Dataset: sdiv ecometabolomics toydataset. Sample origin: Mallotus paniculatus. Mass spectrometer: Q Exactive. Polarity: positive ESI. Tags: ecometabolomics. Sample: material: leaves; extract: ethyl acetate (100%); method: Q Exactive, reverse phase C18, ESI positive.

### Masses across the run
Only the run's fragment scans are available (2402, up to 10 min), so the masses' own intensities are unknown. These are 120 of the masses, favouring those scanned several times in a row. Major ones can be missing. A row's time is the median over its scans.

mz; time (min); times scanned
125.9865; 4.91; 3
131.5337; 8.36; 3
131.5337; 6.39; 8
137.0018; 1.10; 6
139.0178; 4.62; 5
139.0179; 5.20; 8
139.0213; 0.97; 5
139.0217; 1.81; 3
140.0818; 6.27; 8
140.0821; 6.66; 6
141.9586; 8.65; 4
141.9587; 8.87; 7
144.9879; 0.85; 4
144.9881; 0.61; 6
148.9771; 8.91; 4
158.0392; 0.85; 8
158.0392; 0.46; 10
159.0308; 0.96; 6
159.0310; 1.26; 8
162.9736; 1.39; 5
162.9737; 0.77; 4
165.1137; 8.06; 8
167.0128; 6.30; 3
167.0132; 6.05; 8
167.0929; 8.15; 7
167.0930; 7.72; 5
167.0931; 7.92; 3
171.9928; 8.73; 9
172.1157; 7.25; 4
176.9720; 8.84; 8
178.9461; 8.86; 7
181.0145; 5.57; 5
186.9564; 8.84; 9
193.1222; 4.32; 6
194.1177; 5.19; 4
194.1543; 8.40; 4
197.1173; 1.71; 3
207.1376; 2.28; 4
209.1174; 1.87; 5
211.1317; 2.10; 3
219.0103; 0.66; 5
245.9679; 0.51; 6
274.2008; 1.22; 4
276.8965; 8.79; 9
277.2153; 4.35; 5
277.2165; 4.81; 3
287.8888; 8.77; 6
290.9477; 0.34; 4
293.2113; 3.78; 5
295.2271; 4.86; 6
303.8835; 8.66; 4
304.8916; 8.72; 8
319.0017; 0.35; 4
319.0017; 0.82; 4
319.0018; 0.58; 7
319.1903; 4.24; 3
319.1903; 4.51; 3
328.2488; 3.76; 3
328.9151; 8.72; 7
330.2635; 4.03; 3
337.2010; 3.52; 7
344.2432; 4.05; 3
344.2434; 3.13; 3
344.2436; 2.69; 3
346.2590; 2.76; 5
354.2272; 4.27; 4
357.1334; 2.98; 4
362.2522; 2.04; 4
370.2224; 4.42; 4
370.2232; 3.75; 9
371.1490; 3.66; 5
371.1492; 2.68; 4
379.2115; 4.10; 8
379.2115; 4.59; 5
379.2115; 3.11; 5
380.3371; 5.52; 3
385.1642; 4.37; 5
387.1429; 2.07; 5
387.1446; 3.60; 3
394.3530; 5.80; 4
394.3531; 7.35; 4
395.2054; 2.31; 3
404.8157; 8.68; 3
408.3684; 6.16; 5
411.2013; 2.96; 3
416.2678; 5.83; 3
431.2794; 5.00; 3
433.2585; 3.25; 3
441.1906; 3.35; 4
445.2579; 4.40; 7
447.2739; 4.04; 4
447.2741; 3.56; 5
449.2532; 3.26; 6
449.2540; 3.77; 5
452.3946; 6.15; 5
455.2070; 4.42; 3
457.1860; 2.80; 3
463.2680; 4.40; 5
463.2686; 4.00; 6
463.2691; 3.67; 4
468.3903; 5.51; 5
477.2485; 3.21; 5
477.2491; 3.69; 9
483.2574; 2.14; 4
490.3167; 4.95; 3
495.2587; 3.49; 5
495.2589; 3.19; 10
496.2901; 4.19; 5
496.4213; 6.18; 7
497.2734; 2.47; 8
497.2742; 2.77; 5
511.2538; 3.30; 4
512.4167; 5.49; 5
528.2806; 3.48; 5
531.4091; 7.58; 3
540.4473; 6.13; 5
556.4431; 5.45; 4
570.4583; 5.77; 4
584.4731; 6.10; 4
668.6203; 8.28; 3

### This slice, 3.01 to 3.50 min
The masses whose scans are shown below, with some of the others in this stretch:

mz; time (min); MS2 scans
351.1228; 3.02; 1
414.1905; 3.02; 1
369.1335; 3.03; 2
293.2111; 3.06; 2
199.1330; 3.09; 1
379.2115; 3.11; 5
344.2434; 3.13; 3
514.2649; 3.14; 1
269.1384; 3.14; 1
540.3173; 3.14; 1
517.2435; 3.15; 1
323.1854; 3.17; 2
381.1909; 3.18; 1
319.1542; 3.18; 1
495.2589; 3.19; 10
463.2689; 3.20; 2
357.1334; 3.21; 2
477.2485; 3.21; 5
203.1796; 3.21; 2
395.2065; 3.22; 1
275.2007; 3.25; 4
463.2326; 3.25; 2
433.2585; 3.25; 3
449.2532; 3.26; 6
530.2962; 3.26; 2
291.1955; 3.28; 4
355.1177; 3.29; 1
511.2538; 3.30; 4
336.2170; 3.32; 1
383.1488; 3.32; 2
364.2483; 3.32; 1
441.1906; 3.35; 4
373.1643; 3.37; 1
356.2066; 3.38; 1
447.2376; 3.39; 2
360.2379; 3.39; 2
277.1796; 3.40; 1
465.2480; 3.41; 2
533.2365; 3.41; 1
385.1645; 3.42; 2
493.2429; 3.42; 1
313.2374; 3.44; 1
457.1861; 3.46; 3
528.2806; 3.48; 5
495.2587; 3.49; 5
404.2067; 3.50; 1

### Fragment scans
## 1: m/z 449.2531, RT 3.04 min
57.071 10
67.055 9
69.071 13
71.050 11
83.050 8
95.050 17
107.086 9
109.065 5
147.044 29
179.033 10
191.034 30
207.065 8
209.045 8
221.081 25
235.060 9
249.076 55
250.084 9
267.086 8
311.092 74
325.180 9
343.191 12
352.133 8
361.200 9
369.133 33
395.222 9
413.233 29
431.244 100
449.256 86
Ion C25H37O7+, likely [M+H]+ of C25H36O7; structure open. (p = 0.73).
Annotated peaks: 449.256 C25H37O7+ (precursor); 431.244 C25H35O6+ loss of H2O; 413.233 C25H33O5+ loss of 2 H2O; 395.222 C25H31O4+ loss of 3 H2O; 361.200 C21H29O5+ loss of C4H8O2; 343.191 C21H27O4+ loss of C4H10O3; 267.086 C13H15O6+ loss of C12H22O; 249.076 C13H13O5+; 235.060 C12H11O5+; 221.081 C12H13O4+; 209.045 C10H9O5+; 207.065 C11H11O4+; 191.034 C10H7O4+; 179.033 C9H7O4+; 147.044 C9H7O2+; 109.065 C7H9O+; 107.086 C8H11+; 95.050 C6H7O+; 83.050 C5H7O+; 71.050 C4H7O+; 69.071 C5H9+; 67.055 C5H7+; 57.071 C4H9+

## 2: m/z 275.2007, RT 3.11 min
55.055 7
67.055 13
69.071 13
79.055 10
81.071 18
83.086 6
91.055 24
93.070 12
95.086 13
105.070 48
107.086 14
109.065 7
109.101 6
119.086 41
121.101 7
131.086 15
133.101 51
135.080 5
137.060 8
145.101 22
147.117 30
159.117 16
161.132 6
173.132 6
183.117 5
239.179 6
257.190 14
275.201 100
Composition C18H27O2+; not identified further. (p = 1.00). Likely class: Fatty Acyls.
Annotated peaks: 275.201 C18H27O2+ (precursor); 257.190 C18H25O+ loss of H2O; 239.179 C18H23+ loss of 2 H2O; 173.132 C13H17+ loss of C5H10O2; 161.132 C12H17+ loss of C6H10O2; 159.117 C12H15+ loss of C6H12O2; 147.117 C11H15+ loss of C7H12O2; 145.101 C11H13+ loss of C7H14O2; 137.060 C8H9O2+ loss of C10H18; 135.080 C9H11O+ loss of C9H16O; 133.101 C10H13+ loss of C8H14O2; 131.086 C10H11+ loss of C8H16O2; 121.101 C9H13+ loss of C9H14O2; 119.086 C9H11+ loss of C9H16O2; 109.101 C8H13+ loss of C10H14O2; 109.065 C7H9O+ loss of C11H18O; 107.086 C8H11+ loss of C10H16O2; 105.070 C8H9+ loss of C10H18O2; 95.086 C7H11+ loss of C11H16O2; 93.070 C7H9+ loss of C11H18O2; 91.055 C7H7+ loss of C11H20O2; 83.086 C6H11+ loss of C12H16O2; 81.071 C6H9+ loss of C12H18O2; 79.055 C6H7+ loss of C12H20O2; 69.071 C5H9+; 67.055 C5H7+; 55.055 C4H7+

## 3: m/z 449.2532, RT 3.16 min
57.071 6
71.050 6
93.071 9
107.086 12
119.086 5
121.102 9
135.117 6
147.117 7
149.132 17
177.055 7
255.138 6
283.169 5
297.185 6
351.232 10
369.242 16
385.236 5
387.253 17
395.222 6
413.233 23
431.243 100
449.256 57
Ion C25H37O7+, likely [M+H]+ of C25H36O7; structure open. (p = 0.79).
Annotated peaks: 449.256 C25H37O7+ (precursor); 431.243 C25H35O6+ loss of H2O; 413.233 C25H33O5+ loss of 2 H2O; 395.222 C25H31O4+ loss of 3 H2O; 387.253 C24H35O4+ loss of CH2O3; 369.242 C24H33O3+ loss of CH4O4; 351.232 C24H31O2+; 297.185 C20H25O2+ loss of C5H12O5; 283.169 C19H23O2+ loss of C6H14O5; 255.138 C17H19O2+ loss of C8H18O5; 177.055 C10H9O3+; 149.132 C11H17+; 147.117 C11H15+; 135.117 C10H15+; 121.102 C9H13+; 119.086 C9H11+; 107.086 C8H11+; 93.071 C7H9+; 71.050 C4H7O+; 57.071 C4H9+

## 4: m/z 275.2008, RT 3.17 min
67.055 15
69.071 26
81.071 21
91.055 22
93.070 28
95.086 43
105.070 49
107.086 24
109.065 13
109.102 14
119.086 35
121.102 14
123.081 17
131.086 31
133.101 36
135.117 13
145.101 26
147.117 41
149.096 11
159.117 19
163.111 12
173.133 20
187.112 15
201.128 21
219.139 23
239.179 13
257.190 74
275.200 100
Composition C18H27O2+; not identified further. (p = 1.00). Likely class: Fatty Acyls.
Annotated peaks: 275.200 C18H27O2+ (precursor); 257.190 C18H25O+ loss of H2O; 239.179 C18H23+ loss of 2 H2O; 219.139 C14H19O2+ loss of C4H8; 201.128 C14H17O+ loss of C4H10O; 187.112 C13H15O+ loss of C5H12O; 173.133 C13H17+ loss of C5H10O2; 163.111 C11H15O+ loss of C7H12O; 159.117 C12H15+ loss of C6H12O2; 149.096 C10H13O+ loss of C8H14O; 147.117 C11H15+ loss of C7H12O2; 145.101 C11H13+ loss of C7H14O2; 135.117 C10H15+ loss of C8H12O2; 133.101 C10H13+ loss of C8H14O2; 131.086 C10H11+ loss of C8H16O2; 123.081 C8H11O+ loss of C10H16O; 121.102 C9H13+ loss of C9H14O2; 119.086 C9H11+ loss of C9H16O2; 109.102 C8H13+ loss of C10H14O2; 109.065 C7H9O+ loss of C11H18O; 107.086 C8H11+ loss of C10H16O2; 105.070 C8H9+ loss of C10H18O2; 95.086 C7H11+ loss of C11H16O2; 93.070 C7H9+ loss of C11H18O2; 91.055 C7H7+ loss of C11H20O2; 81.071 C6H9+ loss of C12H18O2; 69.071 C5H9+; 67.055 C5H7+

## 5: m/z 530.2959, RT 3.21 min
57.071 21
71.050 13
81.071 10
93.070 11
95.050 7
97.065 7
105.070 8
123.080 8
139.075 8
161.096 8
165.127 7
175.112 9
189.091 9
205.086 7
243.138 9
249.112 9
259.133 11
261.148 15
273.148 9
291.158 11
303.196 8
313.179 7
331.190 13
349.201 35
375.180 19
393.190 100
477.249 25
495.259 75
Ion formula probably C26H44NO10+. (p = 0.54).
Annotated peaks: 495.259 C26H39O9+ loss of H2O + NH3; 477.249 C26H37O8+ loss of 2 H2O + NH3; 349.201 C20H29O5+ loss of C6H15NO5; 303.196 C19H27O3+; 291.158 C17H23O4+; 273.148 C17H21O3+; 261.148 C16H21O3+; 259.133 C16H19O3+; 249.112 C14H17O4+; 243.138 C16H19O2+; 205.086 C12H13O3+; 189.091 C12H13O2+; 175.112 C12H15O+; 165.127 C11H17O+; 161.096 C11H13O+; 139.075 C8H11O2+; 123.080 C8H11O+; 105.070 C8H9+; 97.065 C6H9O+; 95.050 C6H7O+; 93.070 C7H9+; 81.071 C6H9+; 71.050 C4H7O+; 57.071 C4H9+

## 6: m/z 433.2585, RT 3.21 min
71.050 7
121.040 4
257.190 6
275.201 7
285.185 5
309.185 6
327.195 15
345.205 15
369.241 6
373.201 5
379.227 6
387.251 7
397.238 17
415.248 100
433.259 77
Ion C25H37O6+, likely [M+H]+ of C25H36O6; structure open. (p = 0.89).
Annotated peaks: 433.259 C25H37O6+ (precursor); 415.248 C25H35O5+ loss of H2O; 397.238 C25H33O4+ loss of 2 H2O; 379.227 C25H31O3+ loss of 3 H2O; 373.201 C22H29O5+ loss of C3H8O; 369.241 C24H33O3+ loss of CH2O2 + H2O; 327.195 C21H27O3+ loss of C4H10O3; 285.185 C19H25O2+ loss of C6H12O4; 275.201 C18H27O2+ loss of C7H10O4; 257.190 C18H25O+ loss of C7H12O5; 71.050 C4H7O+

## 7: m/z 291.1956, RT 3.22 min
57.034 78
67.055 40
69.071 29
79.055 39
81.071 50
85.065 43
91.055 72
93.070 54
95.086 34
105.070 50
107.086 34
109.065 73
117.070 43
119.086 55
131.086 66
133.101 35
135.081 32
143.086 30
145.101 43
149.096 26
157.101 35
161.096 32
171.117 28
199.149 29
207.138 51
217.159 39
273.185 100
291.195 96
Composition C18H27O3+; not identified further. (p = 1.00).
Annotated peaks: 291.195 C18H27O3+ (precursor); 273.185 C18H25O2+ loss of H2O; 217.159 C15H21O+ loss of C3H6O2; 207.138 C13H19O2+ loss of C5H8O; 199.149 C15H19+ loss of C3H8O3; 171.117 C13H15+ loss of C5H12O3; 161.096 C11H13O+ loss of C7H14O2; 157.101 C12H13+ loss of C6H14O3; 149.096 C10H13O+ loss of C8H14O2; 145.101 C11H13+ loss of C7H14O3; 143.086 C11H11+ loss of C7H16O3; 135.081 C9H11O+ loss of C9H16O2; 133.101 C10H13+ loss of C8H14O3; 131.086 C10H11+ loss of C8H16O3; 119.086 C9H11+ loss of C9H16O3; 117.070 C9H9+ loss of C9H18O3; 109.065 C7H9O+ loss of C11H18O2; 107.086 C8H11+ loss of C10H16O3; 105.070 C8H9+ loss of C10H18O3; 95.086 C7H11+ loss of C11H16O3; 93.070 C7H9+ loss of C11H18O3; 91.055 C7H7+; 85.065 C5H9O+; 81.071 C6H9+; 79.055 C6H7+; 69.071 C5H9+; 67.055 C5H7+; 57.034 C3H5O+

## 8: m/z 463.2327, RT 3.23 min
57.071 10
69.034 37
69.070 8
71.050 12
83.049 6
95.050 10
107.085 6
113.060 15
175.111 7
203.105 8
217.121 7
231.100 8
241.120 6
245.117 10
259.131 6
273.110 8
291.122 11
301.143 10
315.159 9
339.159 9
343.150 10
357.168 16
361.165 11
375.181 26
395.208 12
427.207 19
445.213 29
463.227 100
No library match. Formula: undetermined. Low-mass fragments fit 107.085 C8H11+, 95.050 C6H7O+, 71.050 C4H7O+, 69.070 C5H9+, 69.034 C4H5O+, 57.071 C4H9+.

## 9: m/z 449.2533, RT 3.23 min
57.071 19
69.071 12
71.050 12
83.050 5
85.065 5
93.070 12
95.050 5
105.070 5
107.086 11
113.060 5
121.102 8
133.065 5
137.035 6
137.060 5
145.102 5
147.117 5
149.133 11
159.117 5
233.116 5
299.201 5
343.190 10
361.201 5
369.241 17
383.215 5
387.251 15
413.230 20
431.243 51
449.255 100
Ion formula probably C25H37O7+. (p = 0.78).
Annotated peaks: 449.255 C25H37O7+ (precursor); 431.243 C25H35O6+ loss of H2O; 369.241 C24H33O3+ loss of CH4O4; 361.201 C21H29O5+ loss of C4H8O2; 343.190 C21H27O4+ loss of C4H10O3; 299.201 C20H27O2+ loss of C5H10O5; 159.117 C12H15+; 149.133 C11H17+; 147.117 C11H15+; 145.102 C11H13+; 137.060 C8H9O2+; 133.065 C9H9O+; 121.102 C9H13+; 113.060 C6H9O2+; 107.086 C8H11+; 105.070 C8H9+; 95.050 C6H7O+; 93.070 C7H9+; 85.065 C5H9O+; 83.050 C5H7O+; 71.050 C4H7O+; 69.071 C5H9+; 57.071 C4H9+

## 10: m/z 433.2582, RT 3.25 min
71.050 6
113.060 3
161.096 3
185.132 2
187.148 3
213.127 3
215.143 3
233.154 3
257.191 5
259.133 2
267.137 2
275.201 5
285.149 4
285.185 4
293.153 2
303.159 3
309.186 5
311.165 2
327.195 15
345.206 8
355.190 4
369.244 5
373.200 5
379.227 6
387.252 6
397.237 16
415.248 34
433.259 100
Composition C25H37O6+; not identified further. (p = 0.99).
Annotated peaks: 433.259 C25H37O6+ (precursor); 415.248 C25H35O5+ loss of H2O; 397.237 C25H33O4+ loss of 2 H2O; 387.252 C24H35O4+ loss of CH2O2; 379.227 C25H31O3+ loss of 3 H2O; 373.200 C22H29O5+ loss of C3H8O; 369.244 C24H33O3+ loss of CH2O2 + H2O; 355.190 C22H27O4+; 345.206 C21H29O4+ loss of C4H8O2; 327.195 C21H27O3+ loss of C4H10O3; 303.159 C18H23O4+ loss of C7H14O2; 285.185 C19H25O2+ loss of C6H12O4; 285.149 C18H21O3+ loss of C7H16O3; 275.201 C18H27O2+ loss of C7H10O4; 259.133 C16H19O3+ loss of C9H18O3; 257.191 C18H25O+ loss of C7H12O5; 233.154 C15H21O2+; 215.143 C15H19O+; 213.127 C15H17O+; 187.148 C14H19+; 185.132 C14H17+; 161.096 C11H13O+; 113.060 C6H9O2+; 71.050 C4H7O+

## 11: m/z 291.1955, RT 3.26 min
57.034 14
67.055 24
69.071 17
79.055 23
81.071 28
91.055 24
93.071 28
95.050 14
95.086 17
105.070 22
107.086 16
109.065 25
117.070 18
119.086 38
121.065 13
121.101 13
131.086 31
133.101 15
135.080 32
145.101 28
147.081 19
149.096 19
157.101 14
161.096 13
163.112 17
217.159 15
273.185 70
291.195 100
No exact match. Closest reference: FA 18:2;O3 ([M+H-2H2O]+ 293.2111), shifted by -2.0157 (-H2). Ion formula C18H27O3+. The scaffold is a hypothesis.
Annotated peaks: 291.195 C18H27O3+ (precursor); 273.185 C18H25O2+ loss of H2O; 163.112 C11H15O+ loss of C7H12O2; 161.096 C11H13O+ loss of C7H14O2; 157.101 C12H13+ loss of C6H14O3; 149.096 C10H13O+ loss of C8H14O2; 147.081 C10H11O+ loss of C8H16O2; 145.101 C11H13+ loss of C7H14O3; 135.080 C9H11O+ loss of C9H16O2; 133.101 C10H13+ loss of C8H14O3; 131.086 C10H11+ loss of C8H16O3; 121.101 C9H13+ loss of C9H14O3; 121.065 C8H9O+ loss of C10H18O2; 119.086 C9H11+ loss of C9H16O3; 117.070 C9H9+ loss of C9H18O3; 109.065 C7H9O+ loss of C11H18O2; 107.086 C8H11+ loss of C10H16O3; 105.070 C8H9+ loss of C10H18O3; 95.086 C7H11+ loss of C11H16O3; 95.050 C6H7O+ loss of C12H20O2; 93.071 C7H9+ loss of C11H18O3; 91.055 C7H7+; 81.071 C6H9+; 79.055 C6H7+; 69.071 C5H9+; 67.055 C5H7+

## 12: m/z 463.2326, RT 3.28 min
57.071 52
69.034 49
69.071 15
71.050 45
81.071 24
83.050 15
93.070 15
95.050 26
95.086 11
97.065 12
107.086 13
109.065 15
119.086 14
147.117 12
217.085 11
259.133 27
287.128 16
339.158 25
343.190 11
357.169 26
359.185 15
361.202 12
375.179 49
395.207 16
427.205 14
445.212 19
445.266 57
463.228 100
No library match. Formula: undetermined. Low-mass fragments fit 147.117 C11H15+, 119.086 C9H11+, 109.065 C7H9O+, 107.086 C8H11+, 97.065 C6H9O+, 95.086 C7H11+, 95.050 C6H7O+, 93.070 C7H9+, 83.050 C5H7O+, 81.071 C6H9+, 71.050 C4H7O+, 69.071 C5H9+, 69.034 C4H5O+, 57.071 C4H9+.

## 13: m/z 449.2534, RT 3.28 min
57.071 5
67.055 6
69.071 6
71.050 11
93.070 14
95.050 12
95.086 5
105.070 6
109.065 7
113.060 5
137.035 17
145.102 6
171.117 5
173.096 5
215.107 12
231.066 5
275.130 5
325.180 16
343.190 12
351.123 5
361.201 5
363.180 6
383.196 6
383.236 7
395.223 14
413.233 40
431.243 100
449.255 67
Ion C25H37O7+, likely [M+H]+ of C25H36O7; structure open. (p = 0.85).
Annotated peaks: 449.255 C25H37O7+ (precursor); 431.243 C25H35O6+ loss of H2O; 413.233 C25H33O5+ loss of 2 H2O; 395.223 C25H31O4+ loss of 3 H2O; 363.180 C20H27O6+ loss of C5H10O; 361.201 C21H29O5+ loss of C4H8O2; 343.190 C21H27O4+ loss of C4H10O3; 275.130 C16H19O4+ loss of C9H18O3; 231.066 C13H11O4+; 215.107 C14H15O2+; 173.096 C12H13O+; 171.117 C13H15+; 145.102 C11H13+; 113.060 C6H9O2+; 109.065 C7H9O+; 105.070 C8H9+; 95.086 C7H11+; 95.050 C6H7O+; 93.070 C7H9+; 71.050 C4H7O+; 69.071 C5H9+; 67.055 C5H7+; 57.071 C4H9+

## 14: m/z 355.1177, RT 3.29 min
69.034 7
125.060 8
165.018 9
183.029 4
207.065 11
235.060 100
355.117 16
Ion C20H19O6+, likely [M+H]+ of C20H18O6; structure open. (p = 0.78).
Possible structures for C20H18O6 [M+H]+ (probability): 19% CC(C=O)=CCc1c(O)cc(O)c2c1OC(c1ccc(O)cc1)CC2=O; 3% C=C(C)C(=O)Cc1c(O)cc(O)c2c1OC(c1ccc(O)cc1)CC2=O (in silico); 78% something else
Annotated peaks: 355.117 C20H19O6+ (precursor); 235.060 C12H11O5+ loss of C8H8O; 207.065 C11H11O4+ loss of C9H8O2; 183.029 C8H7O5+ loss of C12H12O; 165.018 C8H5O4+ loss of C12H14O2; 125.060 C7H9O2+; 69.034 C4H5O+

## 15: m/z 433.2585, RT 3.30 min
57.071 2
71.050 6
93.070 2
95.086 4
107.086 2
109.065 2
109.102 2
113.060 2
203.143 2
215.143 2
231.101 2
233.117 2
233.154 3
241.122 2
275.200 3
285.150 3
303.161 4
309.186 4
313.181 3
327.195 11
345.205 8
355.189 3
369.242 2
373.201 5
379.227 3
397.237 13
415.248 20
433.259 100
Composition C25H37O6+; not identified further. (p = 0.99).
Annotated peaks: 433.259 C25H37O6+ (precursor); 415.248 C25H35O5+ loss of H2O; 397.237 C25H33O4+ loss of 2 H2O; 379.227 C25H31O3+ loss of 3 H2O; 373.201 C22H29O5+ loss of C3H8O; 369.242 C24H33O3+ loss of CH2O2 + H2O; 345.205 C21H29O4+ loss of C4H8O2; 327.195 C21H27O3+ loss of C4H10O3; 313.181 C20H25O3+ loss of C5H12O3; 303.161 C18H23O4+ loss of C7H14O2; 285.150 C18H21O3+ loss of C7H16O3; 275.200 C18H27O2+ loss of C7H10O4; 241.122 C16H17O2+ loss of C9H20O4; 233.154 C15H21O2+; 233.117 C14H17O3+; 231.101 C14H15O3+; 215.143 C15H19O+; 203.143 C14H19O+; 113.060 C6H9O2+; 109.102 C8H13+; 109.065 C7H9O+; 107.086 C8H11+; 95.086 C7H11+; 93.070 C7H9+; 71.050 C4H7O+; 57.071 C4H9+

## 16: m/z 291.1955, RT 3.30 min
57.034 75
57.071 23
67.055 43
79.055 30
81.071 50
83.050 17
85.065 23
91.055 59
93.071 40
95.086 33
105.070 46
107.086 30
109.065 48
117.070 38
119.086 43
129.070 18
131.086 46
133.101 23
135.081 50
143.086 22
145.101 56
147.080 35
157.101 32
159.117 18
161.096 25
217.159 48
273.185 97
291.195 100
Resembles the [M+H-H2O]+ spectrum of FA 18:3;O2 (m/z 293.2111); the precursor differs by -H2. Ion formula C18H27O3+. Treat the relationship as a lead only.
Annotated peaks: 291.195 C18H27O3+ (precursor); 273.185 C18H25O2+ loss of H2O; 161.096 C11H13O+ loss of C7H14O2; 159.117 C12H15+ loss of C6H12O3; 157.101 C12H13+ loss of C6H14O3; 147.080 C10H11O+ loss of C8H16O2; 145.101 C11H13+ loss of C7H14O3; 143.086 C11H11+ loss of C7H16O3; 135.081 C9H11O+ loss of C9H16O2; 133.101 C10H13+ loss of C8H14O3; 131.086 C10H11+ loss of C8H16O3; 129.070 C10H9+ loss of C8H18O3; 119.086 C9H11+ loss of C9H16O3; 117.070 C9H9+ loss of C9H18O3; 109.065 C7H9O+ loss of C11H18O2; 107.086 C8H11+ loss of C10H16O3; 105.070 C8H9+ loss of C10H18O3; 95.086 C7H11+ loss of C11H16O3; 93.071 C7H9+ loss of C11H18O3; 91.055 C7H7+; 85.065 C5H9O+; 83.050 C5H7O+; 81.071 C6H9+; 79.055 C6H7+; 67.055 C5H7+; 57.034 C3H5O+

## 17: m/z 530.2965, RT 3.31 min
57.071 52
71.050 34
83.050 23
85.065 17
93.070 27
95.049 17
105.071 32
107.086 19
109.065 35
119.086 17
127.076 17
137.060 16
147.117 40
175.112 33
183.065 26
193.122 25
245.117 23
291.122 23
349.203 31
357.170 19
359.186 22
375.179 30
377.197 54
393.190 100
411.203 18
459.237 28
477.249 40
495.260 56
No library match. Formula: undetermined. Precursor loses H2O + NH3 to 495.260. Low-mass fragments fit 147.117 C11H15+, 119.086 C9H11+, 107.086 C8H11+, 105.071 C8H9+, 93.070 C7H9+, 85.065 C5H9O+, 83.050 C5H7O+, 71.050 C4H7O+, 57.071 C4H9+.

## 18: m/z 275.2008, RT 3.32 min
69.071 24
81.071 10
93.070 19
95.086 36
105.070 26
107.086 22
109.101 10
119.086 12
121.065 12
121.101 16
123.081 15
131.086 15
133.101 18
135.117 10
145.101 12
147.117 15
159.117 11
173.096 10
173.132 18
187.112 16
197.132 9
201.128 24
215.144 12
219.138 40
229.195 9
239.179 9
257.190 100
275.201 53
Composition C18H27O2+; not identified further. (p = 1.00).
Annotated peaks: 275.201 C18H27O2+ (precursor); 257.190 C18H25O+ loss of H2O; 239.179 C18H23+ loss of 2 H2O; 229.195 C17H25+ loss of CH2O2; 219.138 C14H19O2+ loss of C4H8; 215.144 C15H19O+ loss of C3H8O; 201.128 C14H17O+ loss of C4H10O; 197.132 C15H17+; 187.112 C13H15O+ loss of C5H12O; 173.132 C13H17+ loss of C5H10O2; 173.096 C12H13O+ loss of C6H14O; 159.117 C12H15+ loss of C6H12O2; 147.117 C11H15+ loss of C7H12O2; 145.101 C11H13+ loss of C7H14O2; 135.117 C10H15+ loss of C8H12O2; 133.101 C10H13+ loss of C8H14O2; 131.086 C10H11+ loss of C8H16O2; 123.081 C8H11O+ loss of C10H16O; 121.101 C9H13+ loss of C9H14O2; 121.065 C8H9O+ loss of C10H18O; 119.086 C9H11+ loss of C9H16O2; 109.101 C8H13+ loss of C10H14O2; 107.086 C8H11+ loss of C10H16O2; 105.070 C8H9+ loss of C10H18O2; 95.086 C7H11+ loss of C11H16O2; 93.070 C7H9+ loss of C11H18O2; 81.071 C6H9+ loss of C12H18O2; 69.071 C5H9+

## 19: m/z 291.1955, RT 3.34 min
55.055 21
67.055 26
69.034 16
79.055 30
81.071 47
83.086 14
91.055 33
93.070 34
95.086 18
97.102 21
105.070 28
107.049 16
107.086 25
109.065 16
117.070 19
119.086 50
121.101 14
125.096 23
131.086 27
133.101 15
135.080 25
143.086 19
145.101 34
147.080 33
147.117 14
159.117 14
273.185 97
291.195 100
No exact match. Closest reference: FA 18:4;O ([M+H]+ 293.2111), shifted by -2.0157 (-H2). Ion C18H27O3+, neutral C18H26O3. Reads as two fewer hydrogens (one more ring or double bond). Treat the relationship as a lead only.
Annotated peaks: 291.195 C18H27O3+ (precursor); 273.185 C18H25O2+ loss of H2O; 159.117 C12H15+ loss of C6H12O3; 147.117 C11H15+ loss of C7H12O3; 147.080 C10H11O+ loss of C8H16O2; 145.101 C11H13+ loss of C7H14O3; 143.086 C11H11+ loss of C7H16O3; 135.080 C9H11O+ loss of C9H16O2; 133.101 C10H13+ loss of C8H14O3; 131.086 C10H11+ loss of C8H16O3; 125.096 C8H13O+ loss of C10H14O2; 121.101 C9H13+ loss of C9H14O3; 119.086 C9H11+ loss of C9H16O3; 117.070 C9H9+ loss of C9H18O3; 109.065 C7H9O+ loss of C11H18O2; 107.086 C8H11+ loss of C10H16O3; 107.049 C7H7O+ loss of C11H20O2; 105.070 C8H9+ loss of C10H18O3; 97.102 C7H13+ loss of C11H14O3; 95.086 C7H11+ loss of C11H16O3; 93.070 C7H9+ loss of C11H18O3; 91.055 C7H7+; 83.086 C6H11+; 81.071 C6H9+; 79.055 C6H7+; 69.034 C4H5O+; 67.055 C5H7+; 55.055 C4H7+

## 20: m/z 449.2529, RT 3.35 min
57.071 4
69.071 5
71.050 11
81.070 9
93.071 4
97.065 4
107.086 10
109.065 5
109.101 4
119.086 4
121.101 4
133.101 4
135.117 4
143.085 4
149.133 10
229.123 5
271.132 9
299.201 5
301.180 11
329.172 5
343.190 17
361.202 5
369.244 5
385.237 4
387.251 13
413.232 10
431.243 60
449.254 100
Ion formula probably C25H37O7+. (p = 0.83).
Annotated peaks: 449.254 C25H37O7+ (precursor); 431.243 C25H35O6+ loss of H2O; 413.232 C25H33O5+ loss of 2 H2O; 385.237 C24H33O4+ loss of CH2O2 + H2O; 369.244 C24H33O3+ loss of CH4O4; 361.202 C21H29O5+ loss of C4H8O2; 343.190 C21H27O4+ loss of C4H10O3; 301.180 C19H25O3+ loss of C6H12O4; 299.201 C20H27O2+ loss of C5H10O5; 271.132 C17H19O3+ loss of C8H18O4; 229.123 C15H17O2+; 149.133 C11H17+; 135.117 C10H15+; 133.101 C10H13+; 121.101 C9H13+; 119.086 C9H11+; 109.101 C8H13+; 109.065 C7H9O+; 107.086 C8H11+; 97.065 C6H9O+; 93.071 C7H9+; 81.070 C6H9+; 71.050 C4H7O+; 69.071 C5H9+; 57.071 C4H9+

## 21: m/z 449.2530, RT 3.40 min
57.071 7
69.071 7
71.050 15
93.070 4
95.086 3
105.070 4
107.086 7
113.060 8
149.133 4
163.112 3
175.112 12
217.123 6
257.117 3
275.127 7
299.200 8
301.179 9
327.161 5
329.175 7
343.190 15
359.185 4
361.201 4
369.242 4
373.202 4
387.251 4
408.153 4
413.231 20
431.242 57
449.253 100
Ion C25H37O7+, likely [M+H]+ of C25H36O7; structure open. (p = 0.84).
Annotated peaks: 449.253 C25H37O7+ (precursor); 431.242 C25H35O6+ loss of H2O; 413.231 C25H33O5+ loss of 2 H2O; 373.202 C22H29O5+ loss of C3H8O2; 369.242 C24H33O3+ loss of CH4O4; 361.201 C21H29O5+ loss of C4H8O2; 359.185 C21H27O5+ loss of C4H10O2; 343.190 C21H27O4+ loss of C4H10O3; 329.175 C20H25O4+ loss of C5H12O3; 301.179 C19H25O3+ loss of C6H12O4; 299.200 C20H27O2+ loss of C5H10O5; 275.127 C16H19O4+ loss of C9H18O3; 257.117 C16H17O3+ loss of C9H20O4; 217.123 C14H17O2+; 175.112 C12H15O+; 163.112 C11H15O+; 149.133 C11H17+; 113.060 C6H9O2+; 107.086 C8H11+; 105.070 C8H9+; 95.086 C7H11+; 93.070 C7H9+; 71.050 C4H7O+; 69.071 C5H9+; 57.071 C4H9+

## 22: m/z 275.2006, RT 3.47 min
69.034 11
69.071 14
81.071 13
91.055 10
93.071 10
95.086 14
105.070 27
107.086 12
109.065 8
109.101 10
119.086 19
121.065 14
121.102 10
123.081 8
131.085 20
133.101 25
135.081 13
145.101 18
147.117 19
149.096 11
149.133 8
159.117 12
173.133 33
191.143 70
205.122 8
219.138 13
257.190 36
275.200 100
Composition C18H27O2+; not identified further. (p = 0.95). Likely class: Fatty Acyls. This scan alone may not settle the call.
Annotated peaks: 275.200 C18H27O2+ (precursor); 257.190 C18H25O+ loss of H2O; 219.138 C14H19O2+ loss of C4H8; 205.122 C13H17O2+ loss of C5H10; 191.143 C13H19O+ loss of C5H8O; 173.133 C13H17+ loss of C5H10O2; 159.117 C12H15+ loss of C6H12O2; 149.133 C11H17+ loss of C7H10O2; 149.096 C10H13O+ loss of C8H14O; 147.117 C11H15+ loss of C7H12O2; 145.101 C11H13+ loss of C7H14O2; 135.081 C9H11O+ loss of C9H16O; 133.101 C10H13+ loss of C8H14O2; 131.085 C10H11+ loss of C8H16O2; 123.081 C8H11O+ loss of C10H16O; 121.102 C9H13+ loss of C9H14O2; 121.065 C8H9O+ loss of C10H18O; 119.086 C9H11+ loss of C9H16O2; 109.101 C8H13+ loss of C10H14O2; 109.065 C7H9O+ loss of C11H18O; 107.086 C8H11+ loss of C10H16O2; 105.070 C8H9+ loss of C10H18O2; 95.086 C7H11+ loss of C11H16O2; 93.071 C7H9+ loss of C11H18O2; 91.055 C7H7+ loss of C11H20O2; 81.071 C6H9+ loss of C12H18O2; 69.071 C5H9+; 69.034 C4H5O+

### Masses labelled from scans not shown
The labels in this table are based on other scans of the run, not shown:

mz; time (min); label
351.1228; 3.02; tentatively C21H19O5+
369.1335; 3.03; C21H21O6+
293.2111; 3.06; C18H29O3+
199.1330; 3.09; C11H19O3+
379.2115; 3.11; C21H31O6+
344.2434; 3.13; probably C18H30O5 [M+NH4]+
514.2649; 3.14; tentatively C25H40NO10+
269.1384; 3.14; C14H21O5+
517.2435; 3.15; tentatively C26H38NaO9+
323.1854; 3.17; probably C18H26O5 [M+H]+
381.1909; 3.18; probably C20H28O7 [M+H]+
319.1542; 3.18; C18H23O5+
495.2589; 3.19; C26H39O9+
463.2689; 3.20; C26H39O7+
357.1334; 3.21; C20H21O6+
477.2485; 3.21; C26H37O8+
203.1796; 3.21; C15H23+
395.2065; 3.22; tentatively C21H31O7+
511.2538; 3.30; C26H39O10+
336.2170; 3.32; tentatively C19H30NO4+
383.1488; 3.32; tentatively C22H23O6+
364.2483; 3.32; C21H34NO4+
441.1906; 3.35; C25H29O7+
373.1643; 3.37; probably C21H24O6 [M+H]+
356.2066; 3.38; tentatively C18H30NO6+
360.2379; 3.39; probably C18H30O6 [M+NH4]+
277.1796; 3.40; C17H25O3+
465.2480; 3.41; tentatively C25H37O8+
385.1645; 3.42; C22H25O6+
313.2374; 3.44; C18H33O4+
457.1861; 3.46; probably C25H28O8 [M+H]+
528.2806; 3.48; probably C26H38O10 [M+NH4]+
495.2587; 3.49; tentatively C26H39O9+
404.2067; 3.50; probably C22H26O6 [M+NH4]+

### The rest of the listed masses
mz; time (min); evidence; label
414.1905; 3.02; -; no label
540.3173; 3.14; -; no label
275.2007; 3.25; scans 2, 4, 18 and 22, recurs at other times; C18H27O2+ (perhaps background, or a peak's tail)
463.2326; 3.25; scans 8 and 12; no label
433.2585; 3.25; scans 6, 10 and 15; probably C25H36O6 [M+H]+
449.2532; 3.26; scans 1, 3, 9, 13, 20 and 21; probably C25H36O7 [M+H]+
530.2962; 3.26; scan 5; tentatively C26H44NO10+
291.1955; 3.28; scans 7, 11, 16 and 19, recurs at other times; probably C18H26O3 [M+H]+ (perhaps background, or a peak's tail)
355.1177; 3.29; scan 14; probably C20H18O6 [M+H]+
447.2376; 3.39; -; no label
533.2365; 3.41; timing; probably [M+Na]+ of the molecule that gives 528.2806 (C26H38O10)
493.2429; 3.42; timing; probably [M+H-H2O]+ of the molecule that gives 528.2806 (C26H38O10)

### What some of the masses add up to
- At 3.48 min, 3 masses probably come from one molecule, C26H38O10: 528.2806 [M+NH4]+, 533.2365 [M+Na]+ and 493.2429 [M+H-H2O]+.